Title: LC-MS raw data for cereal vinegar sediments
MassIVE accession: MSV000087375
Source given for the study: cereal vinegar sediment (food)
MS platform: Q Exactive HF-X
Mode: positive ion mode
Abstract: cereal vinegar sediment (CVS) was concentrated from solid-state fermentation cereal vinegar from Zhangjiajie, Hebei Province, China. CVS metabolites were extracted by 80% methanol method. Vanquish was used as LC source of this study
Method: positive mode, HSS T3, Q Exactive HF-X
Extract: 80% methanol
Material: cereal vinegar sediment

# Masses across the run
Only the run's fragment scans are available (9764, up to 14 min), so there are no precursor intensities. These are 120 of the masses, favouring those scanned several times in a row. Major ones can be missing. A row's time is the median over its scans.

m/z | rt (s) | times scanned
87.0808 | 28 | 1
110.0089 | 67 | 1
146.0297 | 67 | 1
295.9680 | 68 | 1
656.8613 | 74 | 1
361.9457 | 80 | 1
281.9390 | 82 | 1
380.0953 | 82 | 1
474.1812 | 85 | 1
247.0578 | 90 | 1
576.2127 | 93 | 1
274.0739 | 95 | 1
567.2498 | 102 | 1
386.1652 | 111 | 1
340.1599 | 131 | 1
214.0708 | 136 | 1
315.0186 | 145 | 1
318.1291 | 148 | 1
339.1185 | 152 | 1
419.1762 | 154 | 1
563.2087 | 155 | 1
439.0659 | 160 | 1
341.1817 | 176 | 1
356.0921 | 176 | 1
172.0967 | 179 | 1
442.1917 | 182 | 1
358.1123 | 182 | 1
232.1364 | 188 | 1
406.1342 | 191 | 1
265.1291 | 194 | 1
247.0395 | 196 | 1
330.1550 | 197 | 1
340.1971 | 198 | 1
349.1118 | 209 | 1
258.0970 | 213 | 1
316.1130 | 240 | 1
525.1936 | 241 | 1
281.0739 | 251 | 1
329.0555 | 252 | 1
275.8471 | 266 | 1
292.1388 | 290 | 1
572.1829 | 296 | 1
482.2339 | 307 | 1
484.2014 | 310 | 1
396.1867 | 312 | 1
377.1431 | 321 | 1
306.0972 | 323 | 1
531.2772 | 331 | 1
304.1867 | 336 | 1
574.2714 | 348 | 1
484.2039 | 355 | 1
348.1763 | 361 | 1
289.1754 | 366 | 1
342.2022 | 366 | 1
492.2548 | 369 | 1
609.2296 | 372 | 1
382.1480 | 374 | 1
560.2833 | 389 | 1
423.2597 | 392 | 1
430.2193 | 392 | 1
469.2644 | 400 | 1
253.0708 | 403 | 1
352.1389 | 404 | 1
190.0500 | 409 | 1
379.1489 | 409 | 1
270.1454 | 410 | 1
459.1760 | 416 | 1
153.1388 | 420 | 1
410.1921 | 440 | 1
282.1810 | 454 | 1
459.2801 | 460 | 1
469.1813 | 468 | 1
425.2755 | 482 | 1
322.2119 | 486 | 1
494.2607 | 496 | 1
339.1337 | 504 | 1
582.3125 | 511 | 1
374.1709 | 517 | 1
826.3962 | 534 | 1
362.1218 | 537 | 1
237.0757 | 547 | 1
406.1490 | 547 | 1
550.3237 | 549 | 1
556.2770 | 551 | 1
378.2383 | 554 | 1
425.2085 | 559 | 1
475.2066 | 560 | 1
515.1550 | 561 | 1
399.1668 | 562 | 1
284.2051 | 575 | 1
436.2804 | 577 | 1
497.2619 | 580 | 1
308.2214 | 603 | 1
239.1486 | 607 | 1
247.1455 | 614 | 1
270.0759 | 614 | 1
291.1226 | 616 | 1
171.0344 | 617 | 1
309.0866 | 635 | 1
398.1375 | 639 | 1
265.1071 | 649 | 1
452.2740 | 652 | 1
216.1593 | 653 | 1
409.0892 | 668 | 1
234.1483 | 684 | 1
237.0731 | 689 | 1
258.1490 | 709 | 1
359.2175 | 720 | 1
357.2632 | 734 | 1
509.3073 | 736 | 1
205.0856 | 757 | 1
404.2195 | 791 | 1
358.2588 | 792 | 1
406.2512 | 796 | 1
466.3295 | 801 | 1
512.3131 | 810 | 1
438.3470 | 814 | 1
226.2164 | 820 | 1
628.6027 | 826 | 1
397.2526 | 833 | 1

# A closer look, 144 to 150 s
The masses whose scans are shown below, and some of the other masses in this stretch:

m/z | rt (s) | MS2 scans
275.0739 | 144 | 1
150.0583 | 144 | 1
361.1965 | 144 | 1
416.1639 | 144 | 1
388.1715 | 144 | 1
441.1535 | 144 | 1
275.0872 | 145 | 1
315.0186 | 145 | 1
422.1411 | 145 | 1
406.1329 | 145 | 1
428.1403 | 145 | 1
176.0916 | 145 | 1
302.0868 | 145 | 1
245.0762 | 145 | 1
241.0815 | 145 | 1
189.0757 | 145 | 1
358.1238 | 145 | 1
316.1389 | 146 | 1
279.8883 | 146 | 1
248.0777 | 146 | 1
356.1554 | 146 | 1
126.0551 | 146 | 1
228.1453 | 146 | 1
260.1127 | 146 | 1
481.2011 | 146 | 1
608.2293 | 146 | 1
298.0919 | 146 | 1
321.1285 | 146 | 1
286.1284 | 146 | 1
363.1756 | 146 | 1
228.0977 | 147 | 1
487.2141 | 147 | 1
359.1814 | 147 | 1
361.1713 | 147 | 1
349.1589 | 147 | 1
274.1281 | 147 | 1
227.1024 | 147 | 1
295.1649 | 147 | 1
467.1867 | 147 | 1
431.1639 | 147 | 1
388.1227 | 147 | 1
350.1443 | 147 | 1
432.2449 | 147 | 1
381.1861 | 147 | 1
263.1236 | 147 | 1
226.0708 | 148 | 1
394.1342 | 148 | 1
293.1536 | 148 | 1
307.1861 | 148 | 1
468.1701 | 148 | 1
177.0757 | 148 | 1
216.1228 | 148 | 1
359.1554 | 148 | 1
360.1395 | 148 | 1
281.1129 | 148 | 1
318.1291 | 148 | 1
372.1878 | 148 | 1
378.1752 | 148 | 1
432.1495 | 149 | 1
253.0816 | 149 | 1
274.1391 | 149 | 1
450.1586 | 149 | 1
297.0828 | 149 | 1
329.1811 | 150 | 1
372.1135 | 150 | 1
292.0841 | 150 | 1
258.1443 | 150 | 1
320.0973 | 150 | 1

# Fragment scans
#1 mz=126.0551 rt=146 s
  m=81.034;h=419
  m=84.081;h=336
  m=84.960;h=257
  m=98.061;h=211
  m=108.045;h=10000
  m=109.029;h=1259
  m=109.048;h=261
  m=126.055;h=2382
Ion formula C6H8NO2+; adduct and structure open. Confidence 1.00. Class: Phenols.
Peaks: m/z 126.055 precursor | m/z 109.029 C6H5O2+ loss of NH3 | m/z 108.045 C6H6NO+ loss of H2O | m/z 81.034 C5H5O+ loss of CH3NO

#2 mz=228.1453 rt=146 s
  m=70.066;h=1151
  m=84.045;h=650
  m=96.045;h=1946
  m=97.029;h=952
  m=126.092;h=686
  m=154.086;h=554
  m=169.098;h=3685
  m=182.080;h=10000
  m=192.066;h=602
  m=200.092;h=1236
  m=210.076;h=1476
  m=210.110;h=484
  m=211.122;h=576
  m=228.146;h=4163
Tentative composition C9H18N5O2+. This spectrum alone may not be enough to confirm it. Confidence 0.83.
Peaks: m/z 228.146 precursor | m/z 182.080 C7H10N4O2+• | m/z 169.098 C8H13N2O2+ loss of CH5N3 | m/z 126.092 C7H12NO+ | m/z 97.029 C5H5O2+ | m/z 96.045 C5H6NO+ | m/z 84.045 C4H6NO+ | m/z 70.066 C4H8N+

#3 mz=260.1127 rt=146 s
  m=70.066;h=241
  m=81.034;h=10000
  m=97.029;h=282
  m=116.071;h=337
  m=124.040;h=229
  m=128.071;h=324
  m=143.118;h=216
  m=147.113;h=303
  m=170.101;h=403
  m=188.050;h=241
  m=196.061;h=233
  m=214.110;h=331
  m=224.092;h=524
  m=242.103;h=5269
Ion formula C11H18NO6+; adduct and structure open. Confidence 1.00. Class: Organooxygen compounds.
Peaks: m/z 242.103 C11H16NO5+ loss of H2O | m/z 224.092 C11H14NO4+ loss of 2 H2O | m/z 81.034 C5H5O+

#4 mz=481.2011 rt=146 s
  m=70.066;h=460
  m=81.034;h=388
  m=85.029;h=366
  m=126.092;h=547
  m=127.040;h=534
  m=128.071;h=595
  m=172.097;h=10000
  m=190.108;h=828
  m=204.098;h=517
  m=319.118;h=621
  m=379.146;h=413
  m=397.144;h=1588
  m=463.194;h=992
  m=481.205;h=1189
Low-mass fragments fit 172.097 C8H14NO3+, 128.071 C6H10NO2+, 127.040 C6H7O3+, 126.092 C7H12NO+.

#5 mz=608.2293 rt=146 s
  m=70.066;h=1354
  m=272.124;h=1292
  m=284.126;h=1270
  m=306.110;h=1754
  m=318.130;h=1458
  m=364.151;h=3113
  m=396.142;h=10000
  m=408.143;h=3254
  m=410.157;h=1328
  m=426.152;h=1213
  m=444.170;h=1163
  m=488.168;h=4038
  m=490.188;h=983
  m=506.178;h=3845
Mass differences fit C12H20O10 to 284.126. Low-mass fragments fit 70.066 C4H8N+.

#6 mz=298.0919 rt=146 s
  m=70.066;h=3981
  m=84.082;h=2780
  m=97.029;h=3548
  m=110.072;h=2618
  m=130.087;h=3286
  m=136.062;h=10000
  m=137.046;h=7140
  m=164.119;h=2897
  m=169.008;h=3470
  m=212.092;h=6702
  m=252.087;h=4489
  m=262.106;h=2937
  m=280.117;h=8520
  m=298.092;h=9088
Mass differences fit CH2O2 to 252.087, C3H2O3 to 212.092. Low-mass fragments fit 137.046 C5H5N4O+, 130.087 C6H12NO2+, 110.072 C5H8N3+, 97.029 C5H5O2+, 84.082 C5H10N+, 70.066 C4H8N+.

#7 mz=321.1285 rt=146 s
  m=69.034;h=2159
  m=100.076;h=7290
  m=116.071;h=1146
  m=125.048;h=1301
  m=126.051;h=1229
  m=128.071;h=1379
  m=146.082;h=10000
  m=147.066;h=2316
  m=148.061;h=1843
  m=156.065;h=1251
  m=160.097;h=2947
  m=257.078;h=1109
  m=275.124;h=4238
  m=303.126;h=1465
C12H21N2O8+; most likely C12H20N2O8 as [M+H]+. No structure assigned. Confidence 0.94.
Peaks: m/z 257.078 C10H13N2O6+ | m/z 160.097 C7H14NO3+ | m/z 156.065 C7H10NO3+ | m/z 148.061 C5H10NO4+ | m/z 147.066 C6H11O4+ | m/z 146.082 C6H12NO3+ | m/z 128.071 C6H10NO2+ | m/z 125.048 C6H7NO2+• | m/z 116.071 C5H10NO2+ | m/z 100.076 C5H10NO+ | m/z 69.034 C4H5O+

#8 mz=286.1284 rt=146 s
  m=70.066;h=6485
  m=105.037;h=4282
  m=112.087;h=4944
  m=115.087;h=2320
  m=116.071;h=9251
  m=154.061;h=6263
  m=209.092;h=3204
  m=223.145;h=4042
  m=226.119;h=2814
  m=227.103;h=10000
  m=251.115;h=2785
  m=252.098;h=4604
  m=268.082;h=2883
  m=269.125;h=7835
Low-mass fragments fit 154.061 C6H8N3O2+, 116.071 C5H10NO2+, 115.087 C5H11N2O+, 112.087 C5H10N3+, 70.066 C4H8N+.

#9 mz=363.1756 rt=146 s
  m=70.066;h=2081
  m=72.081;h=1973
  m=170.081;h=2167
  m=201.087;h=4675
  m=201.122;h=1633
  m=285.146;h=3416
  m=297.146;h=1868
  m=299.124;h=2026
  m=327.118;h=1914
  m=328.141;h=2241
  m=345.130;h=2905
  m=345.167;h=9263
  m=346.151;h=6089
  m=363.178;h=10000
Tentative composition C15H27N2O8+. This ion alone may not settle the call. Confidence 0.61.
Peaks: m/z 363.178 precursor | m/z 346.151 C15H24NO8+ loss of NH3 | m/z 345.167 C15H25N2O7+ loss of H2O | m/z 328.141 C15H22NO7+ loss of H2O + NH3 | m/z 297.146 C14H21N2O5+ | m/z 285.146 C13H21N2O5+ loss of C2H6O3 | m/z 201.087 C8H13N2O4+ | m/z 170.081 C8H12NO3+ | m/z 72.081 C4H10N+ | m/z 70.066 C4H8N+

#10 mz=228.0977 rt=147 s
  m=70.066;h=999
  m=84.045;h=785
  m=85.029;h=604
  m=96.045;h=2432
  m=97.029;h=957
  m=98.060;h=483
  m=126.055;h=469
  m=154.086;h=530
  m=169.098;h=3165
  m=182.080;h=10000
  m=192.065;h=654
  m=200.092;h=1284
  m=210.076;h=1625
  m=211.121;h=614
Tentative composition C9H14N3O4+.

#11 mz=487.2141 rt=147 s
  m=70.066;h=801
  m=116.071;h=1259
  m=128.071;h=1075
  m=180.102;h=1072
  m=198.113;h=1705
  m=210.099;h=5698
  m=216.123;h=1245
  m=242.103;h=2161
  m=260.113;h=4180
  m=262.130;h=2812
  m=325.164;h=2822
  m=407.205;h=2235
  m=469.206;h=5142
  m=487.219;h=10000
Mass differences fit H2O to 469.206, C6H10O5 to 325.164. Low-mass fragments fit 128.071 C6H10NO2+, 116.071 C5H10NO2+, 70.066 C4H8N+.

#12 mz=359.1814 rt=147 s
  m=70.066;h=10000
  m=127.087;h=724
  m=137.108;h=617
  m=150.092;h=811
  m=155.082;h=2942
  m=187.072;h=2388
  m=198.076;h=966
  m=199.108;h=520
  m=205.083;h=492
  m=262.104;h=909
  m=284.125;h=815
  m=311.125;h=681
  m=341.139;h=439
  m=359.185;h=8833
Low-mass fragments fit 155.082 C7H11N2O2+, 150.092 C9H12NO+, 137.108 C8H13N2+, 127.087 C6H11N2O+, 70.066 C4H8N+. Candidate ion formulas, none certain: C16H27N2O7+ 0.33.

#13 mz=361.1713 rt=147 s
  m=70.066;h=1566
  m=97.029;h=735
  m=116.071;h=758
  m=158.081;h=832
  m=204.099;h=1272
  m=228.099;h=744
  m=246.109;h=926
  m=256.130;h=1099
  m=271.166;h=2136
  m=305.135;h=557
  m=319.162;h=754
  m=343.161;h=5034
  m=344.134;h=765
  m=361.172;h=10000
Tentative composition C14H25N4O7+. Confidence 0.52.
Peaks: m/z 361.172 precursor | m/z 319.162 C12H23N4O6+ loss of C2H2O | m/z 305.135 C12H21N2O7+ loss of C2H4N2 | m/z 271.166 C13H23N2O4+ loss of CH2N2O3 | m/z 256.130 C11H18N3O4+ | m/z 246.109 C9H16N3O5+ | m/z 228.099 C9H14N3O4+ | m/z 204.099 C7H14N3O4+ | m/z 158.081 C7H12NO3+ | m/z 116.071 C5H10NO2+ | m/z 97.029 C5H5O2+ | m/z 70.066 C4H8N+

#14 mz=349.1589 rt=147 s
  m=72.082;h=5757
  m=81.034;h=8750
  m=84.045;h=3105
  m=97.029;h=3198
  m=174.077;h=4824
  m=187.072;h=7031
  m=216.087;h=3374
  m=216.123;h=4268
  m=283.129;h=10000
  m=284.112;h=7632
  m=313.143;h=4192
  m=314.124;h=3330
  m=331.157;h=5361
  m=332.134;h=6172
Tentative composition C14H25N2O8+. This ion alone may not settle the call. Confidence 0.63.
Peaks: m/z 314.124 C14H20NO7+ loss of H2O + NH3 | m/z 283.129 C13H19N2O5+ | m/z 216.123 C10H18NO4+ | m/z 216.087 C9H14NO5+ | m/z 187.072 C7H11N2O4+ | m/z 174.077 C7H12NO4+ | m/z 97.029 C5H5O2+ | m/z 84.045 C4H6NO+ | m/z 81.034 C5H5O+ | m/z 72.082 C4H10N+

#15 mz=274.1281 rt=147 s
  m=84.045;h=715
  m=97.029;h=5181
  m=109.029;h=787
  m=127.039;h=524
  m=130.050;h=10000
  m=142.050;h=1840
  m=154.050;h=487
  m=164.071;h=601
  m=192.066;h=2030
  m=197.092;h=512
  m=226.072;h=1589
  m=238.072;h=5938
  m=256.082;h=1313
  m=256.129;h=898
Tentative composition C12H20NO6+. Confidence 0.90.
Peaks: m/z 226.072 C10H12NO5+ | m/z 192.066 C10H10NO3+ | m/z 164.071 C9H10NO2+ | m/z 154.050 C7H8NO3+ | m/z 142.050 C6H8NO3+ | m/z 130.050 C5H8NO3+ | m/z 127.039 C6H7O3+ | m/z 109.029 C6H5O2+ | m/z 97.029 C5H5O2+ | m/z 84.045 C4H6NO+

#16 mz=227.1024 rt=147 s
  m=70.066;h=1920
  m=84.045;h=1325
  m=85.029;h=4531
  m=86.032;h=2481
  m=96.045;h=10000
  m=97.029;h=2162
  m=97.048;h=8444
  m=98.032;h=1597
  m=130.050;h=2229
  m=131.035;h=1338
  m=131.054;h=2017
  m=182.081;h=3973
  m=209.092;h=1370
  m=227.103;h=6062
Ion formula C10H15N2O4+; adduct and structure open. Confidence 0.99.
Peaks: m/z 227.103 precursor | m/z 209.092 C10H13N2O3+ loss of H2O | m/z 131.035 C5H7O4+ loss of C5H8N2 | m/z 130.050 C5H8NO3+ loss of C5H7NO | m/z 97.029 C5H5O2+ | m/z 96.045 C5H6NO+ | m/z 85.029 C4H5O2+ | m/z 84.045 C4H6NO+ | m/z 70.066 C4H8N+

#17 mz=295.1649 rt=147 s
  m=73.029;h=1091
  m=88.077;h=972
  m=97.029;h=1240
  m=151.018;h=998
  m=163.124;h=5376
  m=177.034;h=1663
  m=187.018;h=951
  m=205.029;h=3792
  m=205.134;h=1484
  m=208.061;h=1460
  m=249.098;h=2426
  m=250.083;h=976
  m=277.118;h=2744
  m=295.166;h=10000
Mass differences fit C5H8O4 to 163.124. Low-mass fragments fit 163.124 C10H15N2+, 97.029 C5H5O2+, 88.077 C4H10NO+, 73.029 C3H5O2+.

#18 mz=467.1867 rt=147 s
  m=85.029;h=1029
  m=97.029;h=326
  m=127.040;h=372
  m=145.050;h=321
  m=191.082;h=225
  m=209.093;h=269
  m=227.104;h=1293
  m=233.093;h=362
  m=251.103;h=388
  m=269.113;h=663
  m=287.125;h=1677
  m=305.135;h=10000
Ion formula C18H31N2O12+; adduct and structure open. Confidence 1.00.
Peaks: m/z 305.135 C12H21N2O7+ | m/z 287.125 C12H19N2O6+ | m/z 269.113 C12H17N2O5+ | m/z 227.104 C10H15N2O4+ | m/z 85.029 C4H5O2+

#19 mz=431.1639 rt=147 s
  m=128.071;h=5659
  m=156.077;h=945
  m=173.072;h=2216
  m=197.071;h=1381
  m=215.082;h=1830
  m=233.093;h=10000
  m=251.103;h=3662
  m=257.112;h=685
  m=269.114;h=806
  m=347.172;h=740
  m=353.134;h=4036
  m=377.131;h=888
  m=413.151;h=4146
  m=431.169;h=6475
Low-mass fragments fit 156.077 C6H10N3O2+, 128.071 C6H10NO2+.

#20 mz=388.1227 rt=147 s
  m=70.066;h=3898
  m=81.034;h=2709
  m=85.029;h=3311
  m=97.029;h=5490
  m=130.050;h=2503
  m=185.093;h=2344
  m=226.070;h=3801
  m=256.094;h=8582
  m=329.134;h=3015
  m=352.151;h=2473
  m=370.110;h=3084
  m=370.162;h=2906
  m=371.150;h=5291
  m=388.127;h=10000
Low-mass fragments fit 130.050 C5H8NO3+, 97.029 C5H5O2+, 85.029 C4H5O2+, 81.034 C5H5O+, 70.066 C4H8N+.

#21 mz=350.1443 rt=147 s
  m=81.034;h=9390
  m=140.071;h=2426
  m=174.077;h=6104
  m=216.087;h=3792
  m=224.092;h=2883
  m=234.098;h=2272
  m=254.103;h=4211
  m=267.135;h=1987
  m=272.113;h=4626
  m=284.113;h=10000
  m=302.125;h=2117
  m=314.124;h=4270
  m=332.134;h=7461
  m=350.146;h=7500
C14H24NO9+; most likely C14H23NO9 as [M+H]+. No structure assigned. Confidence 0.86.
Peaks: m/z 350.146 precursor | m/z 314.124 C14H20NO7+ loss of 2 H2O | m/z 302.125 C13H20NO7+ loss of CH4O2 | m/z 272.113 C12H18NO6+ loss of C2H6O3 | m/z 254.103 C12H16NO5+ | m/z 234.098 C9H16NO6+ | m/z 224.092 C11H14NO4+ | m/z 216.087 C9H14NO5+ | m/z 174.077 C7H12NO4+ | m/z 140.071 C7H10NO2+ | m/z 81.034 C5H5O+

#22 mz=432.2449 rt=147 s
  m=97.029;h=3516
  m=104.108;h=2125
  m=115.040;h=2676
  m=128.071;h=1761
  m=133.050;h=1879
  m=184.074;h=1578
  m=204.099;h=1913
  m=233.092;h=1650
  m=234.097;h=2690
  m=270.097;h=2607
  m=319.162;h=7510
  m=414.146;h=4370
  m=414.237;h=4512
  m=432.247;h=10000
Mass differences fit H2O to 414.237. Low-mass fragments fit 133.050 C5H9O4+, 128.071 C6H10NO2+, 115.040 C5H7O3+, 104.108 C5H14NO+, 97.029 C5H5O2+.

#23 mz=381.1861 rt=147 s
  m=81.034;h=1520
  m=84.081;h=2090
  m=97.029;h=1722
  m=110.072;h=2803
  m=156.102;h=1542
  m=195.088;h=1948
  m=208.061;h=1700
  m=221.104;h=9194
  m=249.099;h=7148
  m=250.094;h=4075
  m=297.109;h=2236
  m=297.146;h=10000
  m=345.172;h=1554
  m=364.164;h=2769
C15H29N2O9+; most likely C15H28N2O9 as [M+H]+. No structure assigned. Confidence 0.83. Class: Carboxylic acids and derivatives. This scan alone may not settle the call.
Peaks: m/z 297.146 C14H21N2O5+ | m/z 297.109 C13H17N2O6+ | m/z 250.094 C9H16NO7+ | m/z 208.061 C10H10NO4+ | m/z 195.088 C7H15O6+ | m/z 156.102 C8H14NO2+ | m/z 97.029 C5H5O2+ | m/z 84.081 C5H10N+ | m/z 81.034 C5H5O+

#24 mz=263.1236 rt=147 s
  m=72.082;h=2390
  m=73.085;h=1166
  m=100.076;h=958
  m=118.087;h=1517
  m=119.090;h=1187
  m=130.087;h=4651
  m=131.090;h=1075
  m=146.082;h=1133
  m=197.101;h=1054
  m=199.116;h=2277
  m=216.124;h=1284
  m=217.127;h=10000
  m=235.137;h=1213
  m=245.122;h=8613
Low-mass fragments fit 146.082 C6H12NO3+, 130.087 C6H12NO2+, 118.087 C5H12NO2+, 100.076 C5H10NO+, 72.082 C4H10N+.

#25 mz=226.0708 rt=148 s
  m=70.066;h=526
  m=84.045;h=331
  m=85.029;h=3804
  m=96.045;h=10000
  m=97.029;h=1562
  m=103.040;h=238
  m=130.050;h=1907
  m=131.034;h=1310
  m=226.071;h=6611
Ion formula C10H12NO5+; adduct and structure open. Confidence 1.00.
Peaks: m/z 226.071 precursor | m/z 131.034 C5H7O4+ loss of C5H5NO | m/z 130.050 C5H8NO3+ loss of C5H4O2 | m/z 97.029 C5H5O2+ | m/z 96.045 C5H6NO+ | m/z 85.029 C4H5O2+ | m/z 70.066 C4H8N+

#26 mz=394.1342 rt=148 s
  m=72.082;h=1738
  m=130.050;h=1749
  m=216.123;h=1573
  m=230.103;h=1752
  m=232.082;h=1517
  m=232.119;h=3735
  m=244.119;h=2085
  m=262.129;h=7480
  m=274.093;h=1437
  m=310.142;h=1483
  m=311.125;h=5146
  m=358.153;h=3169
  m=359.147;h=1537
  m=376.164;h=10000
Mass differences fit C6H10O5 to 232.082. Low-mass fragments fit 130.050 C5H8NO3+, 72.082 C4H10N+.

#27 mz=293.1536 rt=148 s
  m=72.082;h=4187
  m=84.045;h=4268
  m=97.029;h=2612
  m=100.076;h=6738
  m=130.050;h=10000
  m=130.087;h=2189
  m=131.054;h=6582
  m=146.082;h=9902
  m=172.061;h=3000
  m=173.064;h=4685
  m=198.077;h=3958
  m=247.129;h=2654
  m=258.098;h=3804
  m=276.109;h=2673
Low-mass fragments fit 146.082 C6H12NO3+, 130.087 C6H12NO2+, 130.050 C5H8NO3+, 100.076 C5H10NO+, 97.029 C5H5O2+, 84.045 C4H6NO+, 72.082 C4H10N+.

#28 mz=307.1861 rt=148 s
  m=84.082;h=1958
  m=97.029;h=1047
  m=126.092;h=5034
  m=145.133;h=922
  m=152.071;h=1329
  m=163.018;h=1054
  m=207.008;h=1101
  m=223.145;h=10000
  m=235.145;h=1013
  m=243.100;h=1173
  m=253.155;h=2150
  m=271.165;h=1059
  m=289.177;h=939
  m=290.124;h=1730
C13H27N2O6+; most likely C13H26N2O6 as [M+H]+. No structure assigned. Confidence 0.97.
Peaks: m/z 289.177 C13H25N2O5+ loss of H2O | m/z 253.155 C13H21N2O3+ loss of 3 H2O | m/z 235.145 C13H19N2O2+ | m/z 223.145 C12H19N2O2+ | m/z 152.071 C8H10NO2+ | m/z 145.133 C7H17N2O+ | m/z 126.092 C7H12NO+ | m/z 97.029 C5H5O2+ | m/z 84.082 C5H10N+

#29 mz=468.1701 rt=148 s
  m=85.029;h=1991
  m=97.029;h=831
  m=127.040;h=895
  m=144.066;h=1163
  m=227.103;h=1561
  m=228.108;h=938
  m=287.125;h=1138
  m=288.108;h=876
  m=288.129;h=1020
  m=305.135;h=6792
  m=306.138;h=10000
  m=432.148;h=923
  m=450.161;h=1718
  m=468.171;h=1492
Mass differences fit H2O to 450.161, C12H20O10 to 144.066. Low-mass fragments fit 144.066 C6H10NO3+, 127.040 C6H7O3+, 97.029 C5H5O2+, 85.029 C4H5O2+.

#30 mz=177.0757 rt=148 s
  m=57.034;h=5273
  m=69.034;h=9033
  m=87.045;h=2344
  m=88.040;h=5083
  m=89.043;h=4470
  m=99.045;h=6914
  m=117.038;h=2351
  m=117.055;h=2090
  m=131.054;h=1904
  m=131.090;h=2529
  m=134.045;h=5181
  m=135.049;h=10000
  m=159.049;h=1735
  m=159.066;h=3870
Ion formula C7H13O5+; adduct and structure open.

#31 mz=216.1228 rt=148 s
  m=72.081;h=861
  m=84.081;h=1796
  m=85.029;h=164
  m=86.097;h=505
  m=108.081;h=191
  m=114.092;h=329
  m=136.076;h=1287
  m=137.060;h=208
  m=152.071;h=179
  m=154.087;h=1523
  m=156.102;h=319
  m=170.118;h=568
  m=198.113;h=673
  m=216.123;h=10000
Ion formula C10H18NO4+; adduct and structure open. Confidence 1.00.
Peaks: m/z 216.123 precursor | m/z 198.113 C10H16NO3+ loss of H2O | m/z 170.118 C9H16NO2+ loss of CH2O2 | m/z 156.102 C8H14NO2+ loss of C2H4O2 | m/z 154.087 C8H12NO2+ loss of C2H6O2 | m/z 152.071 C8H10NO2+ | m/z 137.060 C8H9O2+ | m/z 136.076 C8H10NO+ | m/z 114.092 C6H12NO+ | m/z 108.081 C7H10N+ | m/z 86.097 C5H12N+ | m/z 85.029 C4H5O2+ | m/z 84.081 C5H10N+ | m/z 72.081 C4H10N+

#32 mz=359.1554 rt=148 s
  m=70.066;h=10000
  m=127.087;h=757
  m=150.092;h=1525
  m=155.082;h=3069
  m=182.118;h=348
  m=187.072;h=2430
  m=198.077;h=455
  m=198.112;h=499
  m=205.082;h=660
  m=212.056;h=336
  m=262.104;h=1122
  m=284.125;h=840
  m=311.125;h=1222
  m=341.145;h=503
Tentative composition C14H23N4O7+. This ion alone may not settle the call. Confidence 0.71.
Peaks: m/z 284.125 C12H18N3O5+ loss of C2H5NO2 | m/z 262.104 C9H16N3O6+ loss of C5H7NO | m/z 205.082 C7H13N2O5+ | m/z 198.077 C9H12NO4+ | m/z 187.072 C7H11N2O4+ | m/z 155.082 C7H11N2O2+ | m/z 150.092 C9H12NO+ | m/z 127.087 C6H11N2O+ | m/z 70.066 C4H8N+

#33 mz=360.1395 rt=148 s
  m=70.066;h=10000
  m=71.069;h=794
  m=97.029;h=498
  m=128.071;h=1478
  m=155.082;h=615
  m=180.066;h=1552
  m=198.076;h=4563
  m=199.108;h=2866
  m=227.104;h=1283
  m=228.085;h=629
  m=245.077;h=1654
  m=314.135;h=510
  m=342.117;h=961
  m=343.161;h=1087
Tentatively Pro-Glu-Asp, O=C(O)CCC(NC(=O)C1CCCN1)C(=O)NC(CC(=O)O)C(=O)O or a related isomer (C14H21N3O8, [M+H]+). Confidence 0.51.
Peaks: m/z 245.077 C9H13N2O6+ | m/z 227.104 C10H15N2O4+ | m/z 199.108 C9H15N2O3+ | m/z 198.076 C9H12NO4+ | m/z 180.066 C9H10NO3+ | m/z 155.082 C7H11N2O2+ | m/z 128.071 C6H10NO2+ | m/z 97.029 C5H5O2+ | m/z 70.066 C4H8N+
Structure candidates for C14H21N3O8 [M+H]+, most likely first: Pro-Glu-Asp, O=C(O)CCC(NC(=O)C1CCCN1)C(=O)NC(CC(=O)O)C(=O)O: 0.16 | something else: 0.84

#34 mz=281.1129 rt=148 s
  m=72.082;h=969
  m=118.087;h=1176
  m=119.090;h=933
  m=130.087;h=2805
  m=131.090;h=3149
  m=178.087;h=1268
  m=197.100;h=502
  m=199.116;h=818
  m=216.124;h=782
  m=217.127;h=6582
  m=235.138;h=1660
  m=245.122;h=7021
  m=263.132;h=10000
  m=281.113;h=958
Low-mass fragments fit 130.087 C6H12NO2+, 118.087 C5H12NO2+, 72.082 C4H10N+.

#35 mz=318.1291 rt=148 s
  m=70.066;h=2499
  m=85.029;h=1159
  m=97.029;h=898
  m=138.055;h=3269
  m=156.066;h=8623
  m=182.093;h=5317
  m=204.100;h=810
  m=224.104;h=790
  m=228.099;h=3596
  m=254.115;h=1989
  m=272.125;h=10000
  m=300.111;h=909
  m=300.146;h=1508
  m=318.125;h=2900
Tentative composition C12H20N3O7+. Confidence 0.84.
Peaks: m/z 272.125 C11H18N3O5+ loss of CH2O2 | m/z 254.115 C11H16N3O4+ loss of CH2O2 + H2O | m/z 228.099 C9H14N3O4+ loss of C3H6O3 | m/z 224.104 C10H14N3O3+ loss of C2H6O4 | m/z 204.100 C7H14N3O4+ | m/z 182.093 C8H12N3O2+ | m/z 156.066 C7H10NO3+ | m/z 138.055 C7H8NO2+ | m/z 97.029 C5H5O2+ | m/z 85.029 C4H5O2+ | m/z 70.066 C4H8N+

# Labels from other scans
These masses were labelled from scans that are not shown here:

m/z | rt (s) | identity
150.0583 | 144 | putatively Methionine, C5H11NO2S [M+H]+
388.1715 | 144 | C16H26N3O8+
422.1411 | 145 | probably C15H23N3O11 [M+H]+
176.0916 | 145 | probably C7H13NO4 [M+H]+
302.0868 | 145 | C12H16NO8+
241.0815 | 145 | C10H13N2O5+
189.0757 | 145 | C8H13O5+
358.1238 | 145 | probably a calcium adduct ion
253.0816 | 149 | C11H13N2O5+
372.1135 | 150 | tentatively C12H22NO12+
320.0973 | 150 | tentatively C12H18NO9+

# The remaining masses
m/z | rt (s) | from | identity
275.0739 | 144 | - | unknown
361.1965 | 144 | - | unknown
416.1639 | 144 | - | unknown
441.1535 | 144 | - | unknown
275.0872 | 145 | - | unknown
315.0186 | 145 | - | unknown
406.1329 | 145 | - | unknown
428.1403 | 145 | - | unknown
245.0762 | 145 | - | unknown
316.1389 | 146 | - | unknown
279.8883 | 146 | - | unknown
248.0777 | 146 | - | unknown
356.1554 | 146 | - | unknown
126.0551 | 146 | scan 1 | C6H8NO2+
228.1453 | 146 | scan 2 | tentatively C9H18N5O2+
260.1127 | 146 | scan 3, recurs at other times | C11H18NO6+ (perhaps background, or a peak's tail)
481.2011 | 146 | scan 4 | unknown
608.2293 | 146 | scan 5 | unknown
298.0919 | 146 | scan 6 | unknown
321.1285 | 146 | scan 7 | probably C12H20N2O8 [M+H]+
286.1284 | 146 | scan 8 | unknown
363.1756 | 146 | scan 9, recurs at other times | tentatively C15H27N2O8+ (perhaps background, or a peak's tail)
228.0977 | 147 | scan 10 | tentatively C9H14N3O4+
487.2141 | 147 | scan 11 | unknown
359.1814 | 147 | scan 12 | unknown
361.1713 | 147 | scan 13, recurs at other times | tentatively C14H25N4O7+ (perhaps background, or a peak's tail)
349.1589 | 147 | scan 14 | tentatively C14H25N2O8+
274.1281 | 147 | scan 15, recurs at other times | tentatively C12H20NO6+ (perhaps background, or a peak's tail)
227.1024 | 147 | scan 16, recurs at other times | C10H15N2O4+ (perhaps background, or a peak's tail)
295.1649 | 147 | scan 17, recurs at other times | unknown (perhaps background, or a peak's tail)
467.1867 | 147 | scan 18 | C18H31N2O12+
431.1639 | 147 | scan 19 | unknown
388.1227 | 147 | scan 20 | unknown
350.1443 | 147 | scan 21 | probably C14H23NO9 [M+H]+
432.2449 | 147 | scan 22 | unknown
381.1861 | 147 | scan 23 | probably C15H28N2O9 [M+H]+
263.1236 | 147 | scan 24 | unknown
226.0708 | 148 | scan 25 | C10H12NO5+
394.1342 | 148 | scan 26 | unknown
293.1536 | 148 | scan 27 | unknown
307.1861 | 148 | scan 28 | probably C13H26N2O6 [M+H]+
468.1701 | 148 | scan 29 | unknown
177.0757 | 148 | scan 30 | probably C7H13O5+
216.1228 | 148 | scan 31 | C10H18NO4+
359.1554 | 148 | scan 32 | tentatively C14H23N4O7+
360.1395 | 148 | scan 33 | tentatively Pro-Glu-Asp or an isomer, C14H21N3O8 [M+H]+
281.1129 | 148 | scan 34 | unknown
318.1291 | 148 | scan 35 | tentatively C12H20N3O7+
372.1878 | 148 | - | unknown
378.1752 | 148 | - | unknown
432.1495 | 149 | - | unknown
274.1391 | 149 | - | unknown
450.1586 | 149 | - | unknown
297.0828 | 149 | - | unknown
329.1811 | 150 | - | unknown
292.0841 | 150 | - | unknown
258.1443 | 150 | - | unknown